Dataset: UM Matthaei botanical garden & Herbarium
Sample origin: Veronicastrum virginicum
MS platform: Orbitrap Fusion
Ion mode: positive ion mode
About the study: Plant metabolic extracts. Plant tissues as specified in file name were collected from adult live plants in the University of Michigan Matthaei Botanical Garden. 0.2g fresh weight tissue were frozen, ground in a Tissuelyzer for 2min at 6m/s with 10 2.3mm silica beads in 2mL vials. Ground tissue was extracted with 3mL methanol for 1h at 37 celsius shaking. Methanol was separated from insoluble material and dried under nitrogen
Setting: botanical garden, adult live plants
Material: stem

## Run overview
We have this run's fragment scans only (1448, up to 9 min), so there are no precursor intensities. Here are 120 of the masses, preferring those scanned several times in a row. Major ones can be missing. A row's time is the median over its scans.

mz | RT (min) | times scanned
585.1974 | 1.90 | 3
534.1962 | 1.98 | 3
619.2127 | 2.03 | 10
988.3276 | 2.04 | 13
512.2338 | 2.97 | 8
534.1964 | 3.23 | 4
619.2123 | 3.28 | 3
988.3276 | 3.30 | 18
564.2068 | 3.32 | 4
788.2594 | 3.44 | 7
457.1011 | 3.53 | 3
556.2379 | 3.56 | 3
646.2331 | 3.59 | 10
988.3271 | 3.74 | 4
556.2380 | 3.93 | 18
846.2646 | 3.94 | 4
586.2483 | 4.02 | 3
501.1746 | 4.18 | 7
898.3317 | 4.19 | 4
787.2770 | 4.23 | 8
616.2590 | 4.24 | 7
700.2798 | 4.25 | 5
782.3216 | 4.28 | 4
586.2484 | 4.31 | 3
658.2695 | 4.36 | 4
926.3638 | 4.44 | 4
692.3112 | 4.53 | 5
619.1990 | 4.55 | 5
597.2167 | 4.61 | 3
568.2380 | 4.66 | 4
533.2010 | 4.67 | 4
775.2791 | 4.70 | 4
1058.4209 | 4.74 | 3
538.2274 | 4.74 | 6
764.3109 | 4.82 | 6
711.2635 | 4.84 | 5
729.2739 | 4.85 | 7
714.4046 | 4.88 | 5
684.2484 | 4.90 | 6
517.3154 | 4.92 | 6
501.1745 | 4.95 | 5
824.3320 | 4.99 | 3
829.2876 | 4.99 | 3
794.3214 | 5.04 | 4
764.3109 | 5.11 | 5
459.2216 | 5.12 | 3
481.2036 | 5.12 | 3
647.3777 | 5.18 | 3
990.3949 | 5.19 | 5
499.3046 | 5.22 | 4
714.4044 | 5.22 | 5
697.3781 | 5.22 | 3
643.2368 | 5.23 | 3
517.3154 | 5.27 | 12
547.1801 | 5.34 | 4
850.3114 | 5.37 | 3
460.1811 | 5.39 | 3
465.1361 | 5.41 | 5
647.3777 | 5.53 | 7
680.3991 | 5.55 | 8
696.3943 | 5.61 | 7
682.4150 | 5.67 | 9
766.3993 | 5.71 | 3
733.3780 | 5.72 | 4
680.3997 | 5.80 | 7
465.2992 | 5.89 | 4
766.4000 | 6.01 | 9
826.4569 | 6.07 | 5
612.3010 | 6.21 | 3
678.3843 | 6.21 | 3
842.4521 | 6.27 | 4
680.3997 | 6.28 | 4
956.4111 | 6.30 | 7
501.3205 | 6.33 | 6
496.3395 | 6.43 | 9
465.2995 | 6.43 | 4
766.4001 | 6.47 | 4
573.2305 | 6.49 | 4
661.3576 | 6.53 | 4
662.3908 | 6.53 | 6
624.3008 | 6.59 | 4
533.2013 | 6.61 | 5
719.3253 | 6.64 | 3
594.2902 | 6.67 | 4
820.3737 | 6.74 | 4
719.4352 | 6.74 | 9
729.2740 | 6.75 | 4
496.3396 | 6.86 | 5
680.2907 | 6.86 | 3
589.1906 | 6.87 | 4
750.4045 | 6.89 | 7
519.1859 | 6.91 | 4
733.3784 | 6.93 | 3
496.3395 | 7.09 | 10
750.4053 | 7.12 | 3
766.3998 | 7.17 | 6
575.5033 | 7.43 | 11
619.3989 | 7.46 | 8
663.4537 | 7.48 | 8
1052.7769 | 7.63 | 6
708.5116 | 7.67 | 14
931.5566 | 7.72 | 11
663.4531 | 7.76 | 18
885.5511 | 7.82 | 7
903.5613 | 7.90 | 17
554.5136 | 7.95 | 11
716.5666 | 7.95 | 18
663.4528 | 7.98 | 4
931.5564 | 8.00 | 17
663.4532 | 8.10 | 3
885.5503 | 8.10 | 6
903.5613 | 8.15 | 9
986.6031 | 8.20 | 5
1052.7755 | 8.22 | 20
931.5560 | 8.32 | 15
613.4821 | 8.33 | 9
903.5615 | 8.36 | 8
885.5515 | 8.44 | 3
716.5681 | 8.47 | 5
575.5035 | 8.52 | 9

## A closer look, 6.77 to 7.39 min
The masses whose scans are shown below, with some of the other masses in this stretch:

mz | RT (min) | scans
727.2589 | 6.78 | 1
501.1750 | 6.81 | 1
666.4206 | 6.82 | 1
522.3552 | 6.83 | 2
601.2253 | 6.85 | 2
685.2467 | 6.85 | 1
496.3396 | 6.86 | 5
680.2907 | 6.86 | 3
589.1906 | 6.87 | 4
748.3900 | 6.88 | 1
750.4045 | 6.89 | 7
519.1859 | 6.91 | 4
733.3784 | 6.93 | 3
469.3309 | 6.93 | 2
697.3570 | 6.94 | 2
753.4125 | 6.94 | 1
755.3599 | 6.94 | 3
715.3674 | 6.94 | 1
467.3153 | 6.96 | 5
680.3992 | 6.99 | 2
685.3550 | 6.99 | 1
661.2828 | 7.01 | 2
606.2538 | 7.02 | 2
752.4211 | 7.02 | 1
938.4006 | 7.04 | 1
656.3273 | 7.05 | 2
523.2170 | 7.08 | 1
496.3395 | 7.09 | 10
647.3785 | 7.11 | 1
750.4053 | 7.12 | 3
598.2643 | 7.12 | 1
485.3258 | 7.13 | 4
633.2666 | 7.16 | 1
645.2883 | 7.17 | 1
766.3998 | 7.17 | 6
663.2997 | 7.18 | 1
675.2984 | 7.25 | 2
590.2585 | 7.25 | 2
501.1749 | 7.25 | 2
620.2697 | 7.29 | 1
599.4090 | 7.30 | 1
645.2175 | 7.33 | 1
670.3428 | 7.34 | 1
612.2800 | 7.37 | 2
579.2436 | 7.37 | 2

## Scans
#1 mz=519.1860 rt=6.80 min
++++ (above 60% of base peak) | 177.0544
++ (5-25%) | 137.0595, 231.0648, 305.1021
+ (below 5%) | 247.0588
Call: C26H31O11+; most likely C26H30O11 as [M+H]+. No structure assigned. Estimated probability 0.83.
Assigned peaks: 137.0595 = C8H9O2+; 177.0544 = C10H9O3+; 231.0648 = C13H11O4+; 305.1021 = C16H17O6+

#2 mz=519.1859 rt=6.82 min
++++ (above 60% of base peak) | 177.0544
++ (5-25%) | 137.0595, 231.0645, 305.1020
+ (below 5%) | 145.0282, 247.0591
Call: Ion formula C26H31O11+; adduct and structure open. Estimated probability 0.94.
Assigned peaks: 137.0595 = C8H9O2+; 145.0282 = C9H5O2+; 177.0544 = C10H9O3+; 231.0645 = C13H11O4+; 247.0591 = C13H11O5+; 305.1020 = C16H17O6+

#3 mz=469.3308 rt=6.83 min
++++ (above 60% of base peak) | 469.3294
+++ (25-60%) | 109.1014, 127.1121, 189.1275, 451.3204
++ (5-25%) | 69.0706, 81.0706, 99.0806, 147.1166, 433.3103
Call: Ion formula C30H45O4+; adduct and structure open. Estimated probability 1.00. Class: Steroids and steroid derivatives.
Assigned peaks: 69.0706 = C5H9+; 81.0706 = C6H9+; 99.0806 = C6H11O+; 109.1014 = C8H13+; 127.1121 = C8H15O+; 147.1166 = C11H15+; 189.1275 = C13H17O+; 433.3103 = C30H41O2+ (2 H2O lost); 451.3204 = C30H43O3+ (H2O lost); 469.3294 = precursor

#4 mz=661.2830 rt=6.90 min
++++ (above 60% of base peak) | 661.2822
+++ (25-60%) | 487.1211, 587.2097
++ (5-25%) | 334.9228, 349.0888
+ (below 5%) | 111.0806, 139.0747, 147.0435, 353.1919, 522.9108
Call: Low-mass fragments fit 111.0806 C7H11O+. Formula candidates: C29H45N2O15+, score 0.13.

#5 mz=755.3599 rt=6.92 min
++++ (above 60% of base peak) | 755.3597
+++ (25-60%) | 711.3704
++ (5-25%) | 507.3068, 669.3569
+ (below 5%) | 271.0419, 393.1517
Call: C39H56NaO13+; most likely C39H56O13 as [M+Na]+. No structure assigned. Estimated probability 0.79.
Possible structures for C39H56O13 [M+Na]+ (probability): CC(C)=CC1CC(C)(O)C2C(CC3(C)C4CC=C5C(CC(OC6OC(COC(=O)CC(=O)O)C(O)C(O)C6O)C(=O)C5(C)C)C4(C)C(=O)CC23C)O1 (in silico) 12%; not listed 88%
Assigned peaks: 271.0419 = C9H12NaO8+; 393.1517 = C18H26NaO8+; 507.3068 = C30H44NaO5+; 711.3704 = C38H56NaO11+ (CO2 lost); 755.3597 = precursor

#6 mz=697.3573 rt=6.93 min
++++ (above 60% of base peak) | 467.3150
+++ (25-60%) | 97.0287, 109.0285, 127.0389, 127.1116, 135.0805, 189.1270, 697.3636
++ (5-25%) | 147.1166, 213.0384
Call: Formula candidates: C39H53O11+, score 0.72. The first would be C39H52O11 as [M+H]+. Assuming C39H53O11+: peaks explained: 467.3150 C30H43O4+, 189.1270 C13H17O+, 147.1166 C11H15+, 135.0805 C9H11O+, 127.1116 C8H15O+, 127.0389 C6H7O3+, 109.0285 C6H5O2+, 97.0287 C5H5O2+.

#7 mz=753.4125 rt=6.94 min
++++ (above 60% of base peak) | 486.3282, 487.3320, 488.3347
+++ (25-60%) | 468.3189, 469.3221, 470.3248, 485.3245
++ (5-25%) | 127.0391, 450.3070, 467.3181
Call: Low-mass fragments fit 127.0391 C6H7O3+. Formula candidates: C33H61N4O15+, score 0.09.

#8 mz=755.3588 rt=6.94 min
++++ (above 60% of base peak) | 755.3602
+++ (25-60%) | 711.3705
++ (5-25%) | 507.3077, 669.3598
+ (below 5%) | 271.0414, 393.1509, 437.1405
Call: C39H56NaO13+; most likely C39H56O13 as [M+Na]+. No structure assigned. Estimated probability 0.79.
Possible structures for C39H56O13 [M+Na]+ (probability): CC(C)=CC1CC(C)(O)C2C(CC3(C)C4CC=C5C(CC(OC6OC(COC(=O)CC(=O)O)C(O)C(O)C6O)C(=O)C5(C)C)C4(C)C(=O)CC23C)O1 (in silico) 12%; not listed 88%
Assigned peaks: 271.0414 = C9H12NaO8+; 437.1405 = C19H26NaO10+; 507.3077 = C30H44NaO5+; 669.3598 = C36H54NaO10+ (C3H2O3 lost); 711.3705 = C38H56NaO11+ (CO2 lost); 755.3602 = precursor

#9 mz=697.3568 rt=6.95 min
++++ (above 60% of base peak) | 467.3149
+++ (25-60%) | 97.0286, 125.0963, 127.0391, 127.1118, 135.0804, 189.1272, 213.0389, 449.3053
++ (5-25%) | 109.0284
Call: Formula candidates: C39H53O11+, score 0.75. The first would be C39H52O11 as [M+H]+. Assuming C39H53O11+: fragments: 467.3149 C30H43O4+, 449.3053 C30H41O3+, 213.0389 C9H9O6+, 189.1272 C13H17O+, 135.0804 C9H11O+, 127.1118 C8H15O+, 127.0391 C6H7O3+, 125.0963 C8H13O+, 109.0284 C6H5O2+, 97.0286 C5H5O2+.

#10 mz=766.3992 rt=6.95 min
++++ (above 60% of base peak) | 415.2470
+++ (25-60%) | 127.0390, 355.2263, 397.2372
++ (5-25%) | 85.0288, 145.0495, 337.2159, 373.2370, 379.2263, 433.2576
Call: Low-mass fragments fit 85.0288 C4H5O2+.

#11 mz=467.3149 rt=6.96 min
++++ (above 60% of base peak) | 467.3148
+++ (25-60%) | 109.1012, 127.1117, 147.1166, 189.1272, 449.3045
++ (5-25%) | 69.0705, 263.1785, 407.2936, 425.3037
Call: Ion formula C30H43O4+; adduct and structure open. Estimated probability 0.99. Class: Steroids and steroid derivatives.
Assigned peaks: 69.0705 = C5H9+; 109.1012 = C8H13+; 127.1117 = C8H15O+; 147.1166 = C11H15+; 189.1272 = C13H17O+; 263.1785 = C20H23+; 407.2936 = C28H39O2+ (C2H4O2 lost); 425.3037 = C28H41O3+ (C2H2O lost); 449.3045 = C30H41O3+ (H2O lost); 467.3148 = precursor

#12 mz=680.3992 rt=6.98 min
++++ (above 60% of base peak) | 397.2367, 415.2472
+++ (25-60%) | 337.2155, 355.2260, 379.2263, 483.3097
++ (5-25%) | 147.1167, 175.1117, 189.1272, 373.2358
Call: C36H58NO11+; most likely C36H54O11 as [M+NH4]+. No structure assigned. Estimated probability 0.97.
Assigned peaks: 147.1167 = C11H15+; 175.1117 = C12H15O+; 189.1272 = C13H17O+; 337.2155 = C23H29O2+; 355.2260 = C23H31O3+; 373.2358 = C23H33O4+; 397.2367 = C25H33O4+; 415.2472 = C25H35O5+; 483.3097 = C30H43O5+ (C6H15NO6 lost)

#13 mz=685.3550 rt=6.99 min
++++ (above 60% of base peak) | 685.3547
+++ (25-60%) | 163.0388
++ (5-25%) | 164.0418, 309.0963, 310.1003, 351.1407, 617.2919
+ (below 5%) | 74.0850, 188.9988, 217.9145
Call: Elutes with scan 12, and together they fit one molecule, C36H54O11, as [M+NH4]+ there and [M+Na]+ here. That would make the ion C36H54NaO11+.
Assigned peaks: 163.0388 = C9H7O3+; 310.1003 = C22H14O2+•; 351.1407 = C16H24NaO7+; 617.2919 = C31H46NaO11+ (C5H8 lost); 685.3547 = precursor

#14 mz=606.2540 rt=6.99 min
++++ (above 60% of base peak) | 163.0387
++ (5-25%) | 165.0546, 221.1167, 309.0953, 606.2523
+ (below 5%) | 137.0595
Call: C30H40NO12+; most likely C30H36O12 as [M+NH4]+. No structure assigned. Estimated probability 0.87.
Assigned peaks: 137.0595 = C8H9O2+; 163.0387 = C9H7O3+; 165.0546 = C9H9O3+; 221.1167 = C13H17O3+; 606.2523 = precursor

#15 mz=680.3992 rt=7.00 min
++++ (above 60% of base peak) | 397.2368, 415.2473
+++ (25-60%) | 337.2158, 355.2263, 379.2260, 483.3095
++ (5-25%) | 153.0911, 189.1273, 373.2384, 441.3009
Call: C36H58NO11+; most likely C36H54O11 as [M+NH4]+. No structure assigned. Estimated probability 0.97.
Assigned peaks: 153.0911 = C9H13O2+; 189.1273 = C13H17O+; 337.2158 = C23H29O2+; 355.2263 = C23H31O3+; 373.2384 = C23H33O4+; 397.2368 = C25H33O4+; 415.2473 = C25H35O5+; 441.3009 = C28H41O4+; 483.3095 = C30H43O5+ (C6H15NO6 lost)

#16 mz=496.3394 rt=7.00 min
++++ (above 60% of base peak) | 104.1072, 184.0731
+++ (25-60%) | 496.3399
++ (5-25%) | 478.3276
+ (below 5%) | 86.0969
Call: Lipid: LPC 16:0 (C24H50NO7P, [M+H]+).
Assigned peaks: 86.0969 = C5H12N+; 104.1072 = C5H14NO+; 184.0731 = C5H15NO4P+; 478.3276 = C24H49NO6P+ (H2O lost); 496.3399 = precursor

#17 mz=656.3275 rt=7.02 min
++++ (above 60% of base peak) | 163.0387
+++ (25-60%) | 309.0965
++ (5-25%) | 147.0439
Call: Formula candidates: C32H50NO13+, score 0.52. The first would be C32H46O13 as [M+NH4]+. Assuming C32H50NO13+: peaks explained: 309.0965 C15H17O7+, 163.0387 C9H7O3+, 147.0439 C9H7O2+.

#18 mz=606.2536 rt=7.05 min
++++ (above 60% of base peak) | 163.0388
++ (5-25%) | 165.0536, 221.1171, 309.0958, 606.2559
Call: C30H40NO12+; most likely C30H36O12 as [M+NH4]+. No structure assigned. Estimated probability 0.87.
Assigned peaks: 163.0388 = C9H7O3+; 221.1171 = C13H17O3+; 309.0958 = C15H17O7+; 606.2559 = precursor

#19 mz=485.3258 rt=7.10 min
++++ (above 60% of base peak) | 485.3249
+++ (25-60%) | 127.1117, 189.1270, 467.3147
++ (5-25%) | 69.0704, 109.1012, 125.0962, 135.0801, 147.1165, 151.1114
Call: C30H45O5+; most likely C30H44O5 as [M+H]+. No structure assigned. Estimated probability 0.87. Class: Steroids and steroid derivatives.
Assigned peaks: 69.0704 = C5H9+; 109.1012 = C8H13+; 125.0962 = C8H13O+; 127.1117 = C8H15O+; 135.0801 = C9H11O+; 147.1165 = C11H15+; 151.1114 = C10H15O+; 189.1270 = C13H17O+; 467.3147 = C30H43O4+ (H2O lost); 485.3249 = precursor

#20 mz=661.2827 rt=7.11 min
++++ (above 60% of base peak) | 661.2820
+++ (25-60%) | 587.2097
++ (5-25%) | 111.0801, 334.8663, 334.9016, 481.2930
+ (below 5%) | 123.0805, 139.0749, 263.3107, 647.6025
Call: Best ion formula, uncertain: C32H46NaO13+. Estimated probability 0.51.
Possible structures for C32H46O13 [M+Na]+ (probability): COCOC1C(OCOC)C2(C(=O)OC)OCC34C(CC5C(C)C(=O)C(O)CC5(C)C13)OC(=O)C(OC(=O)C=C(C)C(C)C)C24 20%; not listed 80%
Assigned peaks: 111.0801 = C7H11O+; 123.0805 = C8H11O+; 139.0749 = C8H11O2+; 587.2097 = C28H36NaO12+ (C4H10O lost); 661.2820 = precursor

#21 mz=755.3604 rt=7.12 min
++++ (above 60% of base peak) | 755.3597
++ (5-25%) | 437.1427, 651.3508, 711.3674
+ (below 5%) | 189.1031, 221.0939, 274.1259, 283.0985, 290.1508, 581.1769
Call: Best ion formula, uncertain: C39H56NaO13+. A better scan would help confirm this.

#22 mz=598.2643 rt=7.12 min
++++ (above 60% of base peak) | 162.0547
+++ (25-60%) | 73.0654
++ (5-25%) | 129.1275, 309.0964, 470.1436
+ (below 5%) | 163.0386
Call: Formula candidates: C32H40NO10+, score 0.54. Assuming C32H40NO10+: assigned product ions: 470.1436 C24H24NO9+, 309.0964 C15H17O7+, 163.0386 C9H7O3+, 162.0547 C9H8NO2+, 129.1275 C8H17O+, 73.0654 C4H9O+.

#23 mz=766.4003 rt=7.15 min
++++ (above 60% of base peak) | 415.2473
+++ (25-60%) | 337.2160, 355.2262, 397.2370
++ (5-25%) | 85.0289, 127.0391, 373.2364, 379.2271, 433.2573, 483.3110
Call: Low-mass fragments fit 127.0391 C6H7O3+, 85.0289 C4H5O2+.

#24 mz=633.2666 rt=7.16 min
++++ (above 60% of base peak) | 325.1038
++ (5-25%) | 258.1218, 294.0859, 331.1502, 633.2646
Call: Best ion formula, uncertain: C27H47NaO13P+. Another ion of the same compound would help confirm this. Estimated probability 0.61.

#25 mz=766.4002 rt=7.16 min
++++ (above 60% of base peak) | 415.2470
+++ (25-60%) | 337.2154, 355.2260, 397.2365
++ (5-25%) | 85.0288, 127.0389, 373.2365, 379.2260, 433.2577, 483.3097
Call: Low-mass fragments fit 85.0288 C4H5O2+.

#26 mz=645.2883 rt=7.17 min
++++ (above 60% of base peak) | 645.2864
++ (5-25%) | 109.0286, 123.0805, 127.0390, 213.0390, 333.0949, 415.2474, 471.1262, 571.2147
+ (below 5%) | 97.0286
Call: Best ion formula, uncertain: C32H46NaO12+. Another ion of the same compound would help confirm this. Estimated probability 0.87.
Assigned peaks: 97.0286 = C5H5O2+; 109.0286 = C6H5O2+; 123.0805 = C8H11O+; 127.0390 = C6H7O3+; 213.0390 = C9H9O6+; 333.0949 = C15H18NaO7+; 471.1262 = C22H24NaO10+ (C10H22O2 lost); 571.2147 = C28H36NaO11+ (C4H10O lost); 645.2864 = precursor

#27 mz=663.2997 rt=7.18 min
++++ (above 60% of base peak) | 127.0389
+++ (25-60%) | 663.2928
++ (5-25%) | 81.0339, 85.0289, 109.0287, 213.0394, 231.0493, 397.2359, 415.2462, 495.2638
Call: Best ion formula, uncertain: C34H47O13+. Estimated probability 0.58.
Assigned peaks: 81.0339 = C5H5O+; 85.0289 = C4H5O2+; 109.0287 = C6H5O2+; 127.0389 = C6H7O3+; 213.0394 = C9H9O6+; 231.0493 = C9H11O7+; 397.2359 = C25H33O4+; 415.2462 = C25H35O5+

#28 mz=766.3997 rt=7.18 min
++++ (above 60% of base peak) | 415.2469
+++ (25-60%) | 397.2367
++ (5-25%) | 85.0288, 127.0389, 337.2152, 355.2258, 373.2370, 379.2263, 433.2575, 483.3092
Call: Low-mass fragments fit 85.0288 C4H5O2+.

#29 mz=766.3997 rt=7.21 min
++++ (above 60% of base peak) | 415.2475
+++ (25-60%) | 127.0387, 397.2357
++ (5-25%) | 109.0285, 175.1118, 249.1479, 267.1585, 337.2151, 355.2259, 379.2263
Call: Low-mass fragments fit 109.0285 C6H5O2+.

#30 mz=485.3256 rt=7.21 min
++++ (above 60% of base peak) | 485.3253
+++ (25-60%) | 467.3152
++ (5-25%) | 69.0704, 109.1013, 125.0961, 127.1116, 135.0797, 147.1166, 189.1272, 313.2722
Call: C30H45O5+; most likely C30H44O5 as [M+H]+. No structure assigned. Estimated probability 0.86. Class: Steroids and steroid derivatives.
Assigned peaks: 69.0704 = C5H9+; 109.1013 = C8H13+; 125.0961 = C8H13O+; 127.1116 = C8H15O+; 135.0797 = C9H11O+; 147.1166 = C11H15+; 189.1272 = C13H17O+; 467.3152 = C30H43O4+ (H2O lost); 485.3253 = precursor

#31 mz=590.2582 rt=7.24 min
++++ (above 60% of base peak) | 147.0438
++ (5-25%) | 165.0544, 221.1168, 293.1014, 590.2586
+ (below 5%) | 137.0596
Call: Best ion formula, uncertain: C30H40NO11+. Estimated probability 0.51.
Assigned peaks: 137.0596 = C8H9O2+; 147.0438 = C9H7O2+; 165.0544 = C9H9O3+; 221.1168 = C13H17O3+; 293.1014 = C15H17O6+; 590.2586 = precursor

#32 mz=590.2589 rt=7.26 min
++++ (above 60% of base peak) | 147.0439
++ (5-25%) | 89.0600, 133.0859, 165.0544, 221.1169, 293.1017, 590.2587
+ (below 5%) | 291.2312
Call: Best ion formula, uncertain: C30H40NO11+. Estimated probability 0.51.
Assigned peaks: 89.0600 = C4H9O2+; 133.0859 = C6H13O3+; 147.0439 = C9H7O2+; 165.0544 = C9H9O3+; 221.1169 = C13H17O3+; 291.2312 = C19H31O2+; 293.1017 = C15H17O6+; 590.2587 = precursor

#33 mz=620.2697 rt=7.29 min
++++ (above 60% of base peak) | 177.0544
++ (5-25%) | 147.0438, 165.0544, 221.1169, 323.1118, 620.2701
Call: Formula candidates: C31H42NO12+, score 0.62. The first would be C31H38O12 as [M+NH4]+. Assuming C31H42NO12+: assigned ions: 323.1118 C16H19O7+, 221.1169 C13H17O3+, 177.0544 C10H9O3+, 165.0544 C9H9O3+, 147.0438 C9H7O2+.

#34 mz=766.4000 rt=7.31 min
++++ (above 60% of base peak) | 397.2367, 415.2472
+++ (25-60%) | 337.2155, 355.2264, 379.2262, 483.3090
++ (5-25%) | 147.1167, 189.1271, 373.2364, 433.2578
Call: Low-mass fragments fit 147.1167 C11H15+.

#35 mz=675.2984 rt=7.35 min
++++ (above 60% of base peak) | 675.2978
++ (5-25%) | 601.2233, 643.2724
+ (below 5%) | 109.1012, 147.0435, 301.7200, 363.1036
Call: Best ion formula, uncertain: C33H48NaO13+. Estimated probability 0.51.
Assigned peaks: 109.1012 = C8H13+; 147.0435 = C9H7O2+; 601.2233 = C29H38NaO12+ (C4H10O lost); 643.2724 = C32H44NaO12+ (CH4O lost); 675.2978 = precursor

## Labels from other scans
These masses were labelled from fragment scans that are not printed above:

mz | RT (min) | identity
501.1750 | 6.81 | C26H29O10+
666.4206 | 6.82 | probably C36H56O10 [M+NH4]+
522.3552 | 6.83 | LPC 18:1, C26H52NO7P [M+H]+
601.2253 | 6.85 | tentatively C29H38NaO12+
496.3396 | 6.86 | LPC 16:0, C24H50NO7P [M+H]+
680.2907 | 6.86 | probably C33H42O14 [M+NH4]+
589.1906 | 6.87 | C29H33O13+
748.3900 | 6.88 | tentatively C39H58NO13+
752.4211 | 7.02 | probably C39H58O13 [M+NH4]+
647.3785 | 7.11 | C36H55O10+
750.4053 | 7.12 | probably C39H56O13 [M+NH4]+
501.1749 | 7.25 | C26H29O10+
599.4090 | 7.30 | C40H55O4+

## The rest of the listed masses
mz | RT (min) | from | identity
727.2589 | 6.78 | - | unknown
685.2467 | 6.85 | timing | probably [M+Na]+ of the molecule that gives 680.2907 (C33H42O14)
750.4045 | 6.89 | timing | probably [M+NH4]+ of the molecule that gives 755.3599 (C39H56O13)
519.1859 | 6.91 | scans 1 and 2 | probably C26H30O11 [M+H]+
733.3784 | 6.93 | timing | probably [M+H]+ of the molecule that gives 755.3599 (C39H56O13)
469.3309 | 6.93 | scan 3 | C30H45O4+
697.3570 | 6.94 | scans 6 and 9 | unknown
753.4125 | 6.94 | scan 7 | unknown
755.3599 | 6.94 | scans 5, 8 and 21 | probably C39H56O13 [M+Na]+
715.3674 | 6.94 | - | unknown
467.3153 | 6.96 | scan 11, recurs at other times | C30H43O4+ (perhaps background, or a peak's tail)
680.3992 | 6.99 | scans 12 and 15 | probably C36H54O11 [M+NH4]+
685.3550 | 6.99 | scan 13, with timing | probably [M+Na]+ of the molecule that gives 680.3992 (C36H54O11)
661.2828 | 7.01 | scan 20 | tentatively C32H46NaO13+
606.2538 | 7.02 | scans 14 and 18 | probably C30H36O12 [M+NH4]+
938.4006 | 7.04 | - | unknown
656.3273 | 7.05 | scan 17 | unknown
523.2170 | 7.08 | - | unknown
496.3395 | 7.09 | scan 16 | LPC 16:0, C24H50NO7P [M+H]+
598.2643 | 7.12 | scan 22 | unknown
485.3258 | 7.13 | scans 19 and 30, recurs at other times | probably C30H44O5 [M+H]+ (perhaps background, or a peak's tail)
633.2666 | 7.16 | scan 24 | tentatively C27H47NaO13P+
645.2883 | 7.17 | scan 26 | tentatively C32H46NaO12+
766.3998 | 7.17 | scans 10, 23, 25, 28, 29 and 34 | unknown
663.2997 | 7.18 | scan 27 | tentatively C34H47O13+
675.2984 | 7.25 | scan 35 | tentatively C33H48NaO13+
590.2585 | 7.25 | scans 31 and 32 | tentatively C30H40NO11+
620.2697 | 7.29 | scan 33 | unknown
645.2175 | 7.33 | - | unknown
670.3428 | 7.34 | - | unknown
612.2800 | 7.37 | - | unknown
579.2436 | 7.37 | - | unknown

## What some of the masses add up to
- At 6.86 min, 2 masses probably come from one molecule, C33H42O14: 680.2907 [M+NH4]+ and 685.2467 [M+Na]+.
- At 6.94 min, 3 masses probably come from one molecule, C39H56O13: 755.3599 [M+Na]+, 733.3784 [M+H]+ and 750.4045 [M+NH4]+.
- At 6.99 min, 2 masses probably come from one molecule, C36H54O11: 680.3992 [M+NH4]+ and 685.3550 [M+Na]+.